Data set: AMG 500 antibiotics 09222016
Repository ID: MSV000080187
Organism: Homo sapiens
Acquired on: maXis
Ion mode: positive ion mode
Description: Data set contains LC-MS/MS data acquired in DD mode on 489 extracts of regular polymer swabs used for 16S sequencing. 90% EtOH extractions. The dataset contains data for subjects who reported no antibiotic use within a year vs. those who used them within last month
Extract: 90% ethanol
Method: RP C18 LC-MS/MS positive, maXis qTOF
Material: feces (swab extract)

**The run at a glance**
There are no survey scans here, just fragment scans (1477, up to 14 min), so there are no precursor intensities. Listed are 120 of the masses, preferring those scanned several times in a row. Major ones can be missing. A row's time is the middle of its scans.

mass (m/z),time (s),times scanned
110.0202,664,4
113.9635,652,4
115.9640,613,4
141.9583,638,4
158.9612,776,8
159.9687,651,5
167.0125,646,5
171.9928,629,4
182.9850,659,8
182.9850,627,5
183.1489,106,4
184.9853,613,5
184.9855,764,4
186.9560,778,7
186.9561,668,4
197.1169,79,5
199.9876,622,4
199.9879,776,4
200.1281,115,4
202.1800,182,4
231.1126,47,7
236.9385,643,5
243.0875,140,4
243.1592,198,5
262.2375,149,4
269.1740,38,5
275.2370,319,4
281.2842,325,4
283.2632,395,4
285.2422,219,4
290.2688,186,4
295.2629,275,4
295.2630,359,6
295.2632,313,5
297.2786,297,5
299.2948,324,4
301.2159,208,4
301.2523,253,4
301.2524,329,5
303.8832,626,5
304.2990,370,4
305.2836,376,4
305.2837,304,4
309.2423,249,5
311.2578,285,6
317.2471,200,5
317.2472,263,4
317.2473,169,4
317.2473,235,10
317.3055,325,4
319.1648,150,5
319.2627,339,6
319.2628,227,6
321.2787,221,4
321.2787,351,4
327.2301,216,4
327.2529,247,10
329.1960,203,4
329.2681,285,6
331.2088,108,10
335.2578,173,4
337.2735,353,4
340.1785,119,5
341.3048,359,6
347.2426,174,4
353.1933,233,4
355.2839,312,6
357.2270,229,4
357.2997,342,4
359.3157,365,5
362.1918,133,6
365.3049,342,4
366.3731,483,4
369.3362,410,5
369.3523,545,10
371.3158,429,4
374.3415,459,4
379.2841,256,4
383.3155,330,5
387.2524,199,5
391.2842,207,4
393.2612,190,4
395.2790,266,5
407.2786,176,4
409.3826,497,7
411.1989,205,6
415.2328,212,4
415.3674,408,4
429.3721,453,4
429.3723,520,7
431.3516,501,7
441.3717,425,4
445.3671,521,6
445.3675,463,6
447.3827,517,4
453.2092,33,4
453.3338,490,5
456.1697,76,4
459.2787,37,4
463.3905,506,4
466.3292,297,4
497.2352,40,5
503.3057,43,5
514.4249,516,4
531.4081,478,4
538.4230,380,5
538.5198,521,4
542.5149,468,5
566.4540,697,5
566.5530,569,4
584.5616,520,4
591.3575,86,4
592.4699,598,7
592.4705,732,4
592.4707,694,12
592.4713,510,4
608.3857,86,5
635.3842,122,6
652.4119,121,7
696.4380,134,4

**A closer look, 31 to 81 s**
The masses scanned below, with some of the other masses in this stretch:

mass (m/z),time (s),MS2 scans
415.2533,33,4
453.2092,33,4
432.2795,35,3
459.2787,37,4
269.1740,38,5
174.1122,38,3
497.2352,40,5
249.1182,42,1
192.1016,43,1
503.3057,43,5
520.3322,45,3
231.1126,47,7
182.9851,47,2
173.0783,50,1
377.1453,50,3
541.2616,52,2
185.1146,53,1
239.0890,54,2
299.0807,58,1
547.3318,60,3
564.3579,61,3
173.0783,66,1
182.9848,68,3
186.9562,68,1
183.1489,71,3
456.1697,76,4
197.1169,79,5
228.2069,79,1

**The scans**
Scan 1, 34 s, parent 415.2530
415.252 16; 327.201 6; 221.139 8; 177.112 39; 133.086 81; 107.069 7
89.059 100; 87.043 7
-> Nonaethylene glycol, C18H38O10, [M+H]+, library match (level 2). SMILES OCCOCCOCCOCCOCCOCCOCCOCCOCCO. (Organic oxygen compounds > Organooxygen compounds).
Peaks: 415.252 precursor | 327.201 C14H31O8+ from *OCCOCCOCCOCCOCCOCCOCCO | 221.139 C10H21O5+ from *CCOCCOCCOCCOCCO | 177.112 C8H17O4+ from *CCOCCOCCOCCO | 133.086 C6H13O3+ from *CCOCCOCCO | 107.069 C4H11O3+ from *OCCOCCO | 89.059 C4H9O2+ from *CCOCCO | 87.043 C4H7O2+

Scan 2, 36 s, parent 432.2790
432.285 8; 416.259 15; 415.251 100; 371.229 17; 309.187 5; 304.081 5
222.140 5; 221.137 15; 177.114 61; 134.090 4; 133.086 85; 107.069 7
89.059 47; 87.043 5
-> Appears at about the same time as scan 1, and the two masses fit one molecule, C18H38O10, as [M+H]+ there and [M+NH4]+ here. The ion is then C18H42NO10+.
Peaks: 415.251 C18H39O10+ (loss of NH3) | 371.229 C16H35O9+ (loss of C2H7NO) | 221.137 C10H21O5+ | 177.114 C11H15NO+• | 133.086 C6H13O3+ | 89.059 C4H9O2+ | 87.043 C4H7O2+

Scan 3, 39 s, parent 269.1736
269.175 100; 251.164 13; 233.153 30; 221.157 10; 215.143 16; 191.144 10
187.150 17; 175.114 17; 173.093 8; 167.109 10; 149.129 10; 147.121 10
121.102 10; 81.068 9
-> Mass differences fit H2O to 251.164, 2 H2O to 233.153.

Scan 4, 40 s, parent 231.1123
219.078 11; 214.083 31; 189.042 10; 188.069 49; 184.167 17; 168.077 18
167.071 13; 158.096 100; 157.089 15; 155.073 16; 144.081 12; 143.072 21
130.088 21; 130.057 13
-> Ion formula C13H15N2O2+; adduct and structure open.

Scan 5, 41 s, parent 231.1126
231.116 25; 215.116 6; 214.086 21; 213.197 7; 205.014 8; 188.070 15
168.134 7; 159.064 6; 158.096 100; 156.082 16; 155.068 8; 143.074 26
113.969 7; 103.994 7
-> Likely formula C13H14N2O2 ([M+H]+, ion C13H15N2O2+). (p = 0.81).
Ranked candidates for C13H14N2O2 [M+H]+: 0.15 N-[2-(2-methyl-1H-indol-3-yl)ethyl]-2-oxoacetamide, Cc1[nH]c2ccccc2c1CCNC(=O)C=O | 0.05 Tetrahydroharman-3-carboxylic acid, CC1NC(C(=O)O)Cc2c1[nH]c1ccccc21 | 0.80 not listed
Peaks: 214.086 C13H12NO2+ (loss of NH3) | 188.070 C11H10NO2+ (loss of C2H5N) | 158.096 C11H12N+ (loss of C2H3NO2) | 143.074 C10H9N+•

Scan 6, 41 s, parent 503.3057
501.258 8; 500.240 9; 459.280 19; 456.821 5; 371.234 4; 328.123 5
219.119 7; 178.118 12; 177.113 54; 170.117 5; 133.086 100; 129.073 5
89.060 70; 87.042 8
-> [M+H]+ of C22H46O12, probably undecaethylene glycol, OCCOCCOCCOCCOCCOCCOCCOCCOCCOCCOCCO. A better scan would help confirm this. (p = 0.78).
Ranked candidates for C22H46O12 [M+H]+: 0.78 undecaethylene glycol, OCCOCCOCCOCCOCCOCCOCCOCCOCCOCCOCCO | 0.22 not listed
Peaks: 459.280 C20H43O11+ (loss of C2H4O) | 133.086 C6H13O3+ from *CCOCCOCCO | 89.060 C4H9O2+ from *CCOCCO

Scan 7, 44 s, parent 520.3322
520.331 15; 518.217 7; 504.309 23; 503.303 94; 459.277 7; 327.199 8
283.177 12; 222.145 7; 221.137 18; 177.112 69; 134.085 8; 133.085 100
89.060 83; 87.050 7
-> Appears at about the same time as scan 6, and the two masses fit one molecule, C22H46O12, as [M+H]+ there and [M+NH4]+ here. [M+NH4]+ of C22H46O12, probably undecaethylene glycol, OCCOCCOCCOCCOCCOCCOCCOCCOCCOCCOCCO. (p = 0.82). Likely class: Organooxygen compounds.
Ranked candidates for C22H46O12 [M+NH4]+: 0.82 undecaethylene glycol, OCCOCCOCCOCCOCCOCCOCCOCCOCCOCCOCCO | 0.18 not listed
Peaks: 520.331 precursor | 503.303 C22H47O12+ (loss of NH3) | 459.277 C20H43O11+ from *OCCOCCOCCOCCOCCOCCOCCOCCOCCOCCO | 283.177 C15H25NO4+• | 221.137 C10H21O5+ from *CCOCCOCCOCCOCCO | 177.112 C8H17O4+ from *CCOCCOCCOCCO | 133.085 C6H13O3+ from *CCOCCOCCO | 89.060 C4H9O2+ from *CCOCCO

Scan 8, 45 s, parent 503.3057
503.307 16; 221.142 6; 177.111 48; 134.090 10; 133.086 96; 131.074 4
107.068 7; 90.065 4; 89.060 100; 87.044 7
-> C22H46O12, seen as [M+H]+. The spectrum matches undecaethylene glycol, OCCOCCOCCOCCOCCOCCOCCOCCOCCOCCOCCO (MSI level 2). Belongs to Organooxygen compounds.
Peaks: 503.307 precursor | 177.111 C8H17O4+ from *CCOCCOCCOCCO | 133.086 C6H13O3+ from *CCOCCOCCO | 89.060 C4H9O2+ from *CCOCCO | 87.044 C4H7O2+

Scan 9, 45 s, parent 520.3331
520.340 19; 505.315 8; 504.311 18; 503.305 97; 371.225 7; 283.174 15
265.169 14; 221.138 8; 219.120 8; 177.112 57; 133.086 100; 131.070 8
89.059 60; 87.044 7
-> Comes out with scan 6, and together they fit one molecule, C22H46O12, as [M+H]+ there and [M+NH4]+ here. [M+NH4]+ of C22H46O12, probably undecaethylene glycol, OCCOCCOCCOCCOCCOCCOCCOCCOCCOCCOCCO. (p = 0.82). Likely class: Organooxygen compounds.
Ranked candidates for C22H46O12 [M+NH4]+: 0.82 undecaethylene glycol, OCCOCCOCCOCCOCCOCCOCCOCCOCCOCCOCCO | 0.18 not listed
Peaks: 503.305 C22H47O12+ (loss of NH3) | 283.174 C12H27O7+ from *OCCOCCOCCOCCOCCOCCO | 221.138 C10H21O5+ from *CCOCCOCCOCCOCCO | 177.112 C8H17O4+ from *CCOCCOCCOCCO | 133.086 C6H13O3+ from *CCOCCOCCO | 131.070 C6H11O3+ | 89.059 C4H9O2+ from *CCOCCO | 87.044 C4H7O2+

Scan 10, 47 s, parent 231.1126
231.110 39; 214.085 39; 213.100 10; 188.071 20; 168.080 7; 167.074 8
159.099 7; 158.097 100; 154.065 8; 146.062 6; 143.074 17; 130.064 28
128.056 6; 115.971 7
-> [M+H]+ of C13H14N2O2, probably Tetrahydroharman-3-carboxylic acid, CC1NC(C(=O)O)Cc2c1[nH]c1ccccc21. (p = 0.77). Likely class: Harmala alkaloids. A better scan would help confirm this.
Ranked candidates for C13H14N2O2 [M+H]+: 0.77 Tetrahydroharman-3-carboxylic acid, CC1NC(C(=O)O)Cc2c1[nH]c1ccccc21 | 0.23 not listed
Peaks: 231.110 precursor | 214.085 C13H12NO2+ (loss of NH3) | 188.071 C11H10NO2+ (loss of C2H5N) | 168.080 C12H10N+ (loss of CH5NO2) | 158.097 C11H12N+ (loss of C2H3NO2) | 154.065 C11H8N+ (loss of C2H7NO2) | 130.064 C9H8N+ indolylmethyl (quinolinium)

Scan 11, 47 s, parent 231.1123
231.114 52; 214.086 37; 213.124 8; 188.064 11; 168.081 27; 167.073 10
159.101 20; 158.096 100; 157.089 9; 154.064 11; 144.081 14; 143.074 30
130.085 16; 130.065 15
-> Ion formula C13H15N2O2+; adduct and structure open. (p = 0.99).
Ranked candidates for C13H14N2O2 [M+H]+: 0.32 Tetrahydroharman-3-carboxylic acid, CC1NC(C(=O)O)Cc2c1[nH]c1ccccc21 | 0.68 not listed
Peaks: 231.114 precursor | 214.086 C13H12NO2+ (loss of NH3) | 168.081 C12H10N+ (loss of CH5NO2) | 158.096 C11H12N+ (loss of C2H3NO2) | 154.064 C11H8N+ (loss of C2H7NO2) | 144.081 C10H10N+ (loss of C3H5NO2) | 143.074 C10H9N+• | 130.065 C9H8N+ (loss of C4H7NO2)

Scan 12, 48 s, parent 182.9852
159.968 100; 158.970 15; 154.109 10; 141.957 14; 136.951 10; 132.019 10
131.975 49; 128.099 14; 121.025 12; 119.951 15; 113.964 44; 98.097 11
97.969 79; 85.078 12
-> Likely inorganic or metal-containing ion. (p = 0.80)

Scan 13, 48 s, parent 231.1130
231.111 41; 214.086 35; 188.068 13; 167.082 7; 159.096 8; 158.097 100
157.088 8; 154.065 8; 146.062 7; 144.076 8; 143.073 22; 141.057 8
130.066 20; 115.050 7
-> Tentatively Tetrahydroharman-3-carboxylic acid, CC1NC(C(=O)O)Cc2c1[nH]c1ccccc21 (C13H14N2O2, [M+H]+). (p = 0.68). Likely class: Harmala alkaloids. A better scan would help confirm this.
Ranked candidates for C13H14N2O2 [M+H]+: 0.68 Tetrahydroharman-3-carboxylic acid, CC1NC(C(=O)O)Cc2c1[nH]c1ccccc21 | 0.03 CC1c2c([nH]c3ccccc23)CNC1C(=O)O | 0.29 not listed
Peaks: 231.111 precursor | 214.086 C13H12NO2+ (loss of NH3) | 167.082 C8H11N2O2+ (loss of C5H4) | 158.097 C11H12N+ (loss of C2H3NO2) | 154.065 C11H8N+ (loss of C2H7NO2) | 143.073 C10H9N+• | 115.050 C4H7N2O2+ (loss of C9H8)

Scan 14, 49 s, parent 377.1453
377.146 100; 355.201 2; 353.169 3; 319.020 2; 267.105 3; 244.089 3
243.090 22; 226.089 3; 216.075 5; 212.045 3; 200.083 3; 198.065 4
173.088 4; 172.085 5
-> Ion formula C17H21N4O6+; adduct and structure open.

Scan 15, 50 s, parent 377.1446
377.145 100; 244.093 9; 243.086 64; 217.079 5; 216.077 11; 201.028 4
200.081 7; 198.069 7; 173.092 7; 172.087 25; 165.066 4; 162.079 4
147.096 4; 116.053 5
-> Tentatively Riboflavin, Cc1cc2nc3c(=O)[nH]c(=O)nc-3n(CC(O)C(O)C(O)CO)c2cc1C (C17H20N4O6, [M+H]+). (p = 0.58). Likely class: Pteridines and derivatives.
Ranked candidates for C17H20N4O6 [M+H]+: 0.58 Riboflavin, Cc1cc2nc3c(=O)[nH]c(=O)nc-3n(CC(O)C(O)C(O)CO)c2cc1C | 0.06 Cc1ccc2c(nc3c(=O)[nH]c(=O)nc-3n2CC(O)C(O)C(O)CO)c1C | 0.36 not listed
Peaks: 244.093 C9H14N3O5+ (loss of C8H7NO) | 216.077 C11H10N3O2+ (loss of C6H11NO4) | 200.081 C11H10N3O+ (loss of C6H11NO5) | 172.087 C10H10N3+ | 165.066 C8H9N2O2+

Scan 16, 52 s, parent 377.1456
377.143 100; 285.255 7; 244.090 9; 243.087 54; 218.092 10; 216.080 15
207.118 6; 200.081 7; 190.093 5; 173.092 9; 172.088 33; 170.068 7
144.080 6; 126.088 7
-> Tentatively Riboflavin, Cc1cc2nc3c(=O)[nH]c(=O)nc-3n(CC(O)C(O)C(O)CO)c2cc1C (C17H20N4O6, [M+H]+). (p = 0.58). Likely class: Pteridines and derivatives.
Ranked candidates for C17H20N4O6 [M+H]+: 0.58 Riboflavin, Cc1cc2nc3c(=O)[nH]c(=O)nc-3n(CC(O)C(O)C(O)CO)c2cc1C | 0.08 Cc1ccc2c(nc3c(=O)[nH]c(=O)nc-3n2CC(O)C(O)C(O)CO)c1C | 0.34 not listed
Peaks: 377.143 precursor | 218.092 C11H12N3O2+ (loss of C6H9NO4) | 216.080 C16H10N+ | 200.081 C11H10N3O+ (loss of C6H11NO5) | 172.088 C12H12O+• | 170.068 C7H10N2O3+• | 144.080 C10H10N+

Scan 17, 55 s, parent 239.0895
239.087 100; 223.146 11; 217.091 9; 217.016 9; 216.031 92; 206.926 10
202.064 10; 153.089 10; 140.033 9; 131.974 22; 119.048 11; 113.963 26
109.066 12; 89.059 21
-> Mass differences fit C3H2O3 to 153.089. Small ions: 89.059 C4H9O2+. Possible markers: 89.059 (polyethylene glycol unit).

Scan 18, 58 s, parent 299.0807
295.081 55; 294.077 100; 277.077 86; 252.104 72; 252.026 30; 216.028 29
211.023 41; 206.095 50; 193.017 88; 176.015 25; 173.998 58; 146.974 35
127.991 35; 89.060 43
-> Small ions: 89.060 C4H9O2+. Possible markers: 89.060 (polyethylene glycol unit).

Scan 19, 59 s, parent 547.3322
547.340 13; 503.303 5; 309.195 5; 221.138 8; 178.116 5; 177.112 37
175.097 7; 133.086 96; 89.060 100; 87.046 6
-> Ion formula C24H51O13+; adduct and structure open. (p = 0.99).
Peaks: 503.303 C22H47O12+ (loss of C2H4O) | 221.138 C10H21O5+ | 177.112 C8H17O4+ | 175.097 C8H15O4+ | 133.086 C6H13O3+ | 89.060 C4H9O2+

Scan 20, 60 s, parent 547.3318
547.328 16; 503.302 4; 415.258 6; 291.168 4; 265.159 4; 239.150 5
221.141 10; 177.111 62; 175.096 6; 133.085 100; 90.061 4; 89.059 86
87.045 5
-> Tentatively dodecaethylene glycol, OCCOCCOCCOCCOCCOCCOCCOCCOCCOCCOCCOCCO (C24H50O13, [M+H]+). (p = 0.67). Likely class: Organooxygen compounds.
Ranked candidates for C24H50O13 [M+H]+: 0.67 dodecaethylene glycol, OCCOCCOCCOCCOCCOCCOCCOCCOCCOCCOCCOCCO | 0.33 not listed
Peaks: 547.328 precursor | 265.159 C19H21O+ | 177.111 C8H17O4+ | 175.096 C8H15O4+ | 133.085 C6H13O3+ | 89.059 C4H9O2+

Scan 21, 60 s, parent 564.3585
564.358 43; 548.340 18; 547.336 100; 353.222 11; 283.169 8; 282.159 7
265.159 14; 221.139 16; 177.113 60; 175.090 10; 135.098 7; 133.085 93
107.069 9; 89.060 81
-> Elutes with scan 20, and together they fit one molecule, C24H50O13, as [M+H]+ there and [M+NH4]+ here. That would make the ion C24H54NO13+.

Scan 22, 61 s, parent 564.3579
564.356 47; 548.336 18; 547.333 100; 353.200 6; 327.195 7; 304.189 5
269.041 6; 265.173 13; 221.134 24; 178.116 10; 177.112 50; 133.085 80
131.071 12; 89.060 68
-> Comes out with scan 20, and together they fit one molecule, C24H50O13, as [M+H]+ there and [M+NH4]+ here. C24H50O13, seen as [M+NH4]+; assigned to dodecaethylene glycol, OCCOCCOCCOCCOCCOCCOCCOCCOCCOCCOCCOCCO. (p = 0.93). Likely class: Organooxygen compounds.
Ranked candidates for C24H50O13 [M+NH4]+: 0.93 dodecaethylene glycol, OCCOCCOCCOCCOCCOCCOCCOCCOCCOCCOCCOCCO | 0.07 not listed
Peaks: 564.356 precursor | 547.333 C24H51O13+ (loss of NH3) | 304.189 C18H26NO3+ | 177.112 C8H17O4+ from *CCOCCOCCOCCO | 133.085 C6H13O3+ from *CCOCCOCCO | 131.071 C6H11O3+ | 89.060 C4H9O2+ from *CCOCCO

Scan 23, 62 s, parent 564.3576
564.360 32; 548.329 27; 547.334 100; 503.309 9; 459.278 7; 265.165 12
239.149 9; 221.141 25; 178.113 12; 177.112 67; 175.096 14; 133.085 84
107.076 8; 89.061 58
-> Appears at about the same time as scan 20, and the two masses fit one molecule, C24H50O13, as [M+H]+ there and [M+NH4]+ here. The ion is then C24H54NO13+.
Peaks: 564.360 precursor | 548.329 C23H50NO13+ (loss of CH4) | 547.334 C24H51O13+ (loss of NH3) | 459.278 C20H43O11+ (loss of C4H11NO2) | 265.165 C12H25O6+ | 239.149 C10H23O6+ | 221.141 C13H19NO2+• | 177.112 C8H17O4+ | 175.096 C8H15O4+ | 133.085 C6H13O3+

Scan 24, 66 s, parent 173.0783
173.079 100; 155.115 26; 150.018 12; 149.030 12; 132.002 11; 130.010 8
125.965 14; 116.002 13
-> Ion formula C6H14NaO4+; adduct and structure open. This ion alone may not settle the call.

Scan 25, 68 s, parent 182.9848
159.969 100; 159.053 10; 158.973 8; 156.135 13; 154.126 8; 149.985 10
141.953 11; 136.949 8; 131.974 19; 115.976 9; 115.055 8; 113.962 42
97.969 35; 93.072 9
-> Likely inorganic or metal-containing ion. (p = 0.80)

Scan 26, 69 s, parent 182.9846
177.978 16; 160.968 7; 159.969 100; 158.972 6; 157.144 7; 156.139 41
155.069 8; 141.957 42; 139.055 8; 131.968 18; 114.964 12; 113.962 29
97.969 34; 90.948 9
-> Likely inorganic or metal-containing ion. (p = 0.80)

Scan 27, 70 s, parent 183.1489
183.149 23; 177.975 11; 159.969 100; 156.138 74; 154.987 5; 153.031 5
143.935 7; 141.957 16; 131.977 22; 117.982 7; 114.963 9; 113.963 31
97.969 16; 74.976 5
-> Likely formula C10H18N2O ([M+H]+, ion C10H19N2O+). Much of the strong signal is not assigned to this ion.

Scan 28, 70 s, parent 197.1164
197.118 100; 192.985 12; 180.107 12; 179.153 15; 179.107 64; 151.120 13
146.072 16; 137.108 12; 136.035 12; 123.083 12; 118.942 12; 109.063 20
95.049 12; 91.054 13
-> Mass differences fit H2O to 179.107. Small ions: 137.108 C8H13N2+, 91.054 C7H7+. Possible markers: 91.054 (benzyl or tropylium).

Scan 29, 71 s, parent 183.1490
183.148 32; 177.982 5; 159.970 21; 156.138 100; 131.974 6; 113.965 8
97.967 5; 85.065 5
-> Likely formula C10H18N2O ([M+H]+, ion C10H19N2O+). (p = 0.92).
Peaks: 183.148 precursor | 156.138 C9H18NO+ (loss of HCN) | 85.065 C5H9O+ (loss of C5H10N2)

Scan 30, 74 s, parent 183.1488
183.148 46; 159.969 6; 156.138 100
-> Likely formula C10H18N2O ([M+H]+, ion C10H19N2O+). (p = 0.92).
Peaks: 183.148 precursor | 156.138 C9H18NO+ (loss of HCN)

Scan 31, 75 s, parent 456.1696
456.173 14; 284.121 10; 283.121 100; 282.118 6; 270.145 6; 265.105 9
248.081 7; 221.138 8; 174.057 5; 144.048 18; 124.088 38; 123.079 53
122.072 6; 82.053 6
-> Unknown.

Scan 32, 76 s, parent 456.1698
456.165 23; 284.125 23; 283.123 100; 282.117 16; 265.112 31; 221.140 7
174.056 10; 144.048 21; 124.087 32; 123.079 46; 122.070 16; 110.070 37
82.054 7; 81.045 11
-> Candidate ion formulas, none certain: C22H26N5O4S+, score 0.23. Small ions: 122.070 C6H8N3+, 110.070 C5H8N3+, 81.045 C4H5N2+. Possible markers: 110.070 (histidine immonium).

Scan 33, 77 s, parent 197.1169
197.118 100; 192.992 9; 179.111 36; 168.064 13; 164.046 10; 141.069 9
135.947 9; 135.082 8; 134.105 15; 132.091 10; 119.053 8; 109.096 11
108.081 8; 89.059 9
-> Likely formula C11H16O3 ([M+H]+, ion C11H17O3+).

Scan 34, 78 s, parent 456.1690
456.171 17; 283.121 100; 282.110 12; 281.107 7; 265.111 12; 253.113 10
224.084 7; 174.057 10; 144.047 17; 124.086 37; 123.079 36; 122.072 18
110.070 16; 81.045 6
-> Candidate ion formulas, none certain: C22H26N5O4S+, score 0.13. Small ions: 124.086 C6H10N3+, 81.045 C4H5N2+.

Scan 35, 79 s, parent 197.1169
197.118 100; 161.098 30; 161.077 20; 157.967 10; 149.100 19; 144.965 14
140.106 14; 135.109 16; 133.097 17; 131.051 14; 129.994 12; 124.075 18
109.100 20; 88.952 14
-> Ion formula C11H17O3+; adduct and structure open. A better scan would help confirm this.

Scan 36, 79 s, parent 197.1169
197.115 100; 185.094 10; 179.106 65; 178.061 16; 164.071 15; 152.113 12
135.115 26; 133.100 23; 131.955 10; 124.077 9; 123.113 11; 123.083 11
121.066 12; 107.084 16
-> Mass differences fit H2O to 179.106, CH2O2 + H2O to 133.100.

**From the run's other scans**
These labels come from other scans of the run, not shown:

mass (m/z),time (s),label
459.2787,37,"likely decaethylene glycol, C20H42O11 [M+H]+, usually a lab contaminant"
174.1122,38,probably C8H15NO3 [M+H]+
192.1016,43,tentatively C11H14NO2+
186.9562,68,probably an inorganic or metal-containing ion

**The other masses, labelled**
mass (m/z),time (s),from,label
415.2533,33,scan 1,"putatively Nonaethylene glycol, C18H38O10 [M+H]+, usually a lab contaminant"
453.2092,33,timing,"probably [M+K]+ of the molecule that gives 415.2533 (putatively Nonaethylene glycol), usually a lab contaminant"
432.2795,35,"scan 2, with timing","probably [M+NH4]+ of the molecule that gives 415.2533 (putatively Nonaethylene glycol), usually a lab contaminant"
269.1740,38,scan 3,unassigned
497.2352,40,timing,"probably [M+K]+ of the molecule that gives 459.2787 (likely decaethylene glycol), usually a lab contaminant"
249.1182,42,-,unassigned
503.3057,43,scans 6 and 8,"likely undecaethylene glycol, C22H46O12 [M+H]+, usually a lab contaminant"
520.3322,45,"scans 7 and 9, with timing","probably [M+NH4]+ of the molecule that gives 503.3057 (likely undecaethylene glycol), usually a lab contaminant"
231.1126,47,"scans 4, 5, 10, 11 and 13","likely Tetrahydroharman-3-carboxylic acid, C13H14N2O2 [M+H]+"
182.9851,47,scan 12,probably an inorganic or metal-containing ion
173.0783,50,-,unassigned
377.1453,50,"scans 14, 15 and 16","tentatively Riboflavin, C17H20N4O6 [M+H]+"
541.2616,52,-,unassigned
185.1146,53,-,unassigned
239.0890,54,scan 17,unassigned
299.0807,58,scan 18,unassigned
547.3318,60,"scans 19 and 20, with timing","probably [M+H]+ of the molecule that gives 564.3579 (dodecaethylene glycol), usually a lab contaminant"
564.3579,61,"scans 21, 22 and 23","dodecaethylene glycol, C24H50O13 [M+NH4]+, usually a lab contaminant"
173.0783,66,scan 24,probably C6H14NaO4+
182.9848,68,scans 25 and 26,probably an inorganic or metal-containing ion
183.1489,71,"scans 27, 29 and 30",probably C10H18N2O [M+H]+ (the spectrum may be mixed)
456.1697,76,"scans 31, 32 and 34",unassigned
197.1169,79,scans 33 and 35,probably C11H16O3 [M+H]+
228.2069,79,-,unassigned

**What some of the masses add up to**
- At 33 s, 3 masses probably come from one molecule, putatively Nonaethylene glycol (C18H38O10), usually a lab contaminant: 415.2533 [M+H]+, 432.2795 [M+NH4]+ and 453.2092 [M+K]+.
- At 37 s, 2 masses probably come from one molecule, likely decaethylene glycol (C20H42O11), usually a lab contaminant: 459.2787 [M+H]+ and 497.2352 [M+K]+.
- At 43 s, 2 masses probably come from one molecule, likely undecaethylene glycol (C22H46O12), usually a lab contaminant: 503.3057 [M+H]+ and 520.3322 [M+NH4]+.
- At 61 s, 2 masses probably come from one molecule, dodecaethylene glycol (C24H50O13), usually a lab contaminant: 564.3579 [M+NH4]+ and 547.3318 [M+H]+.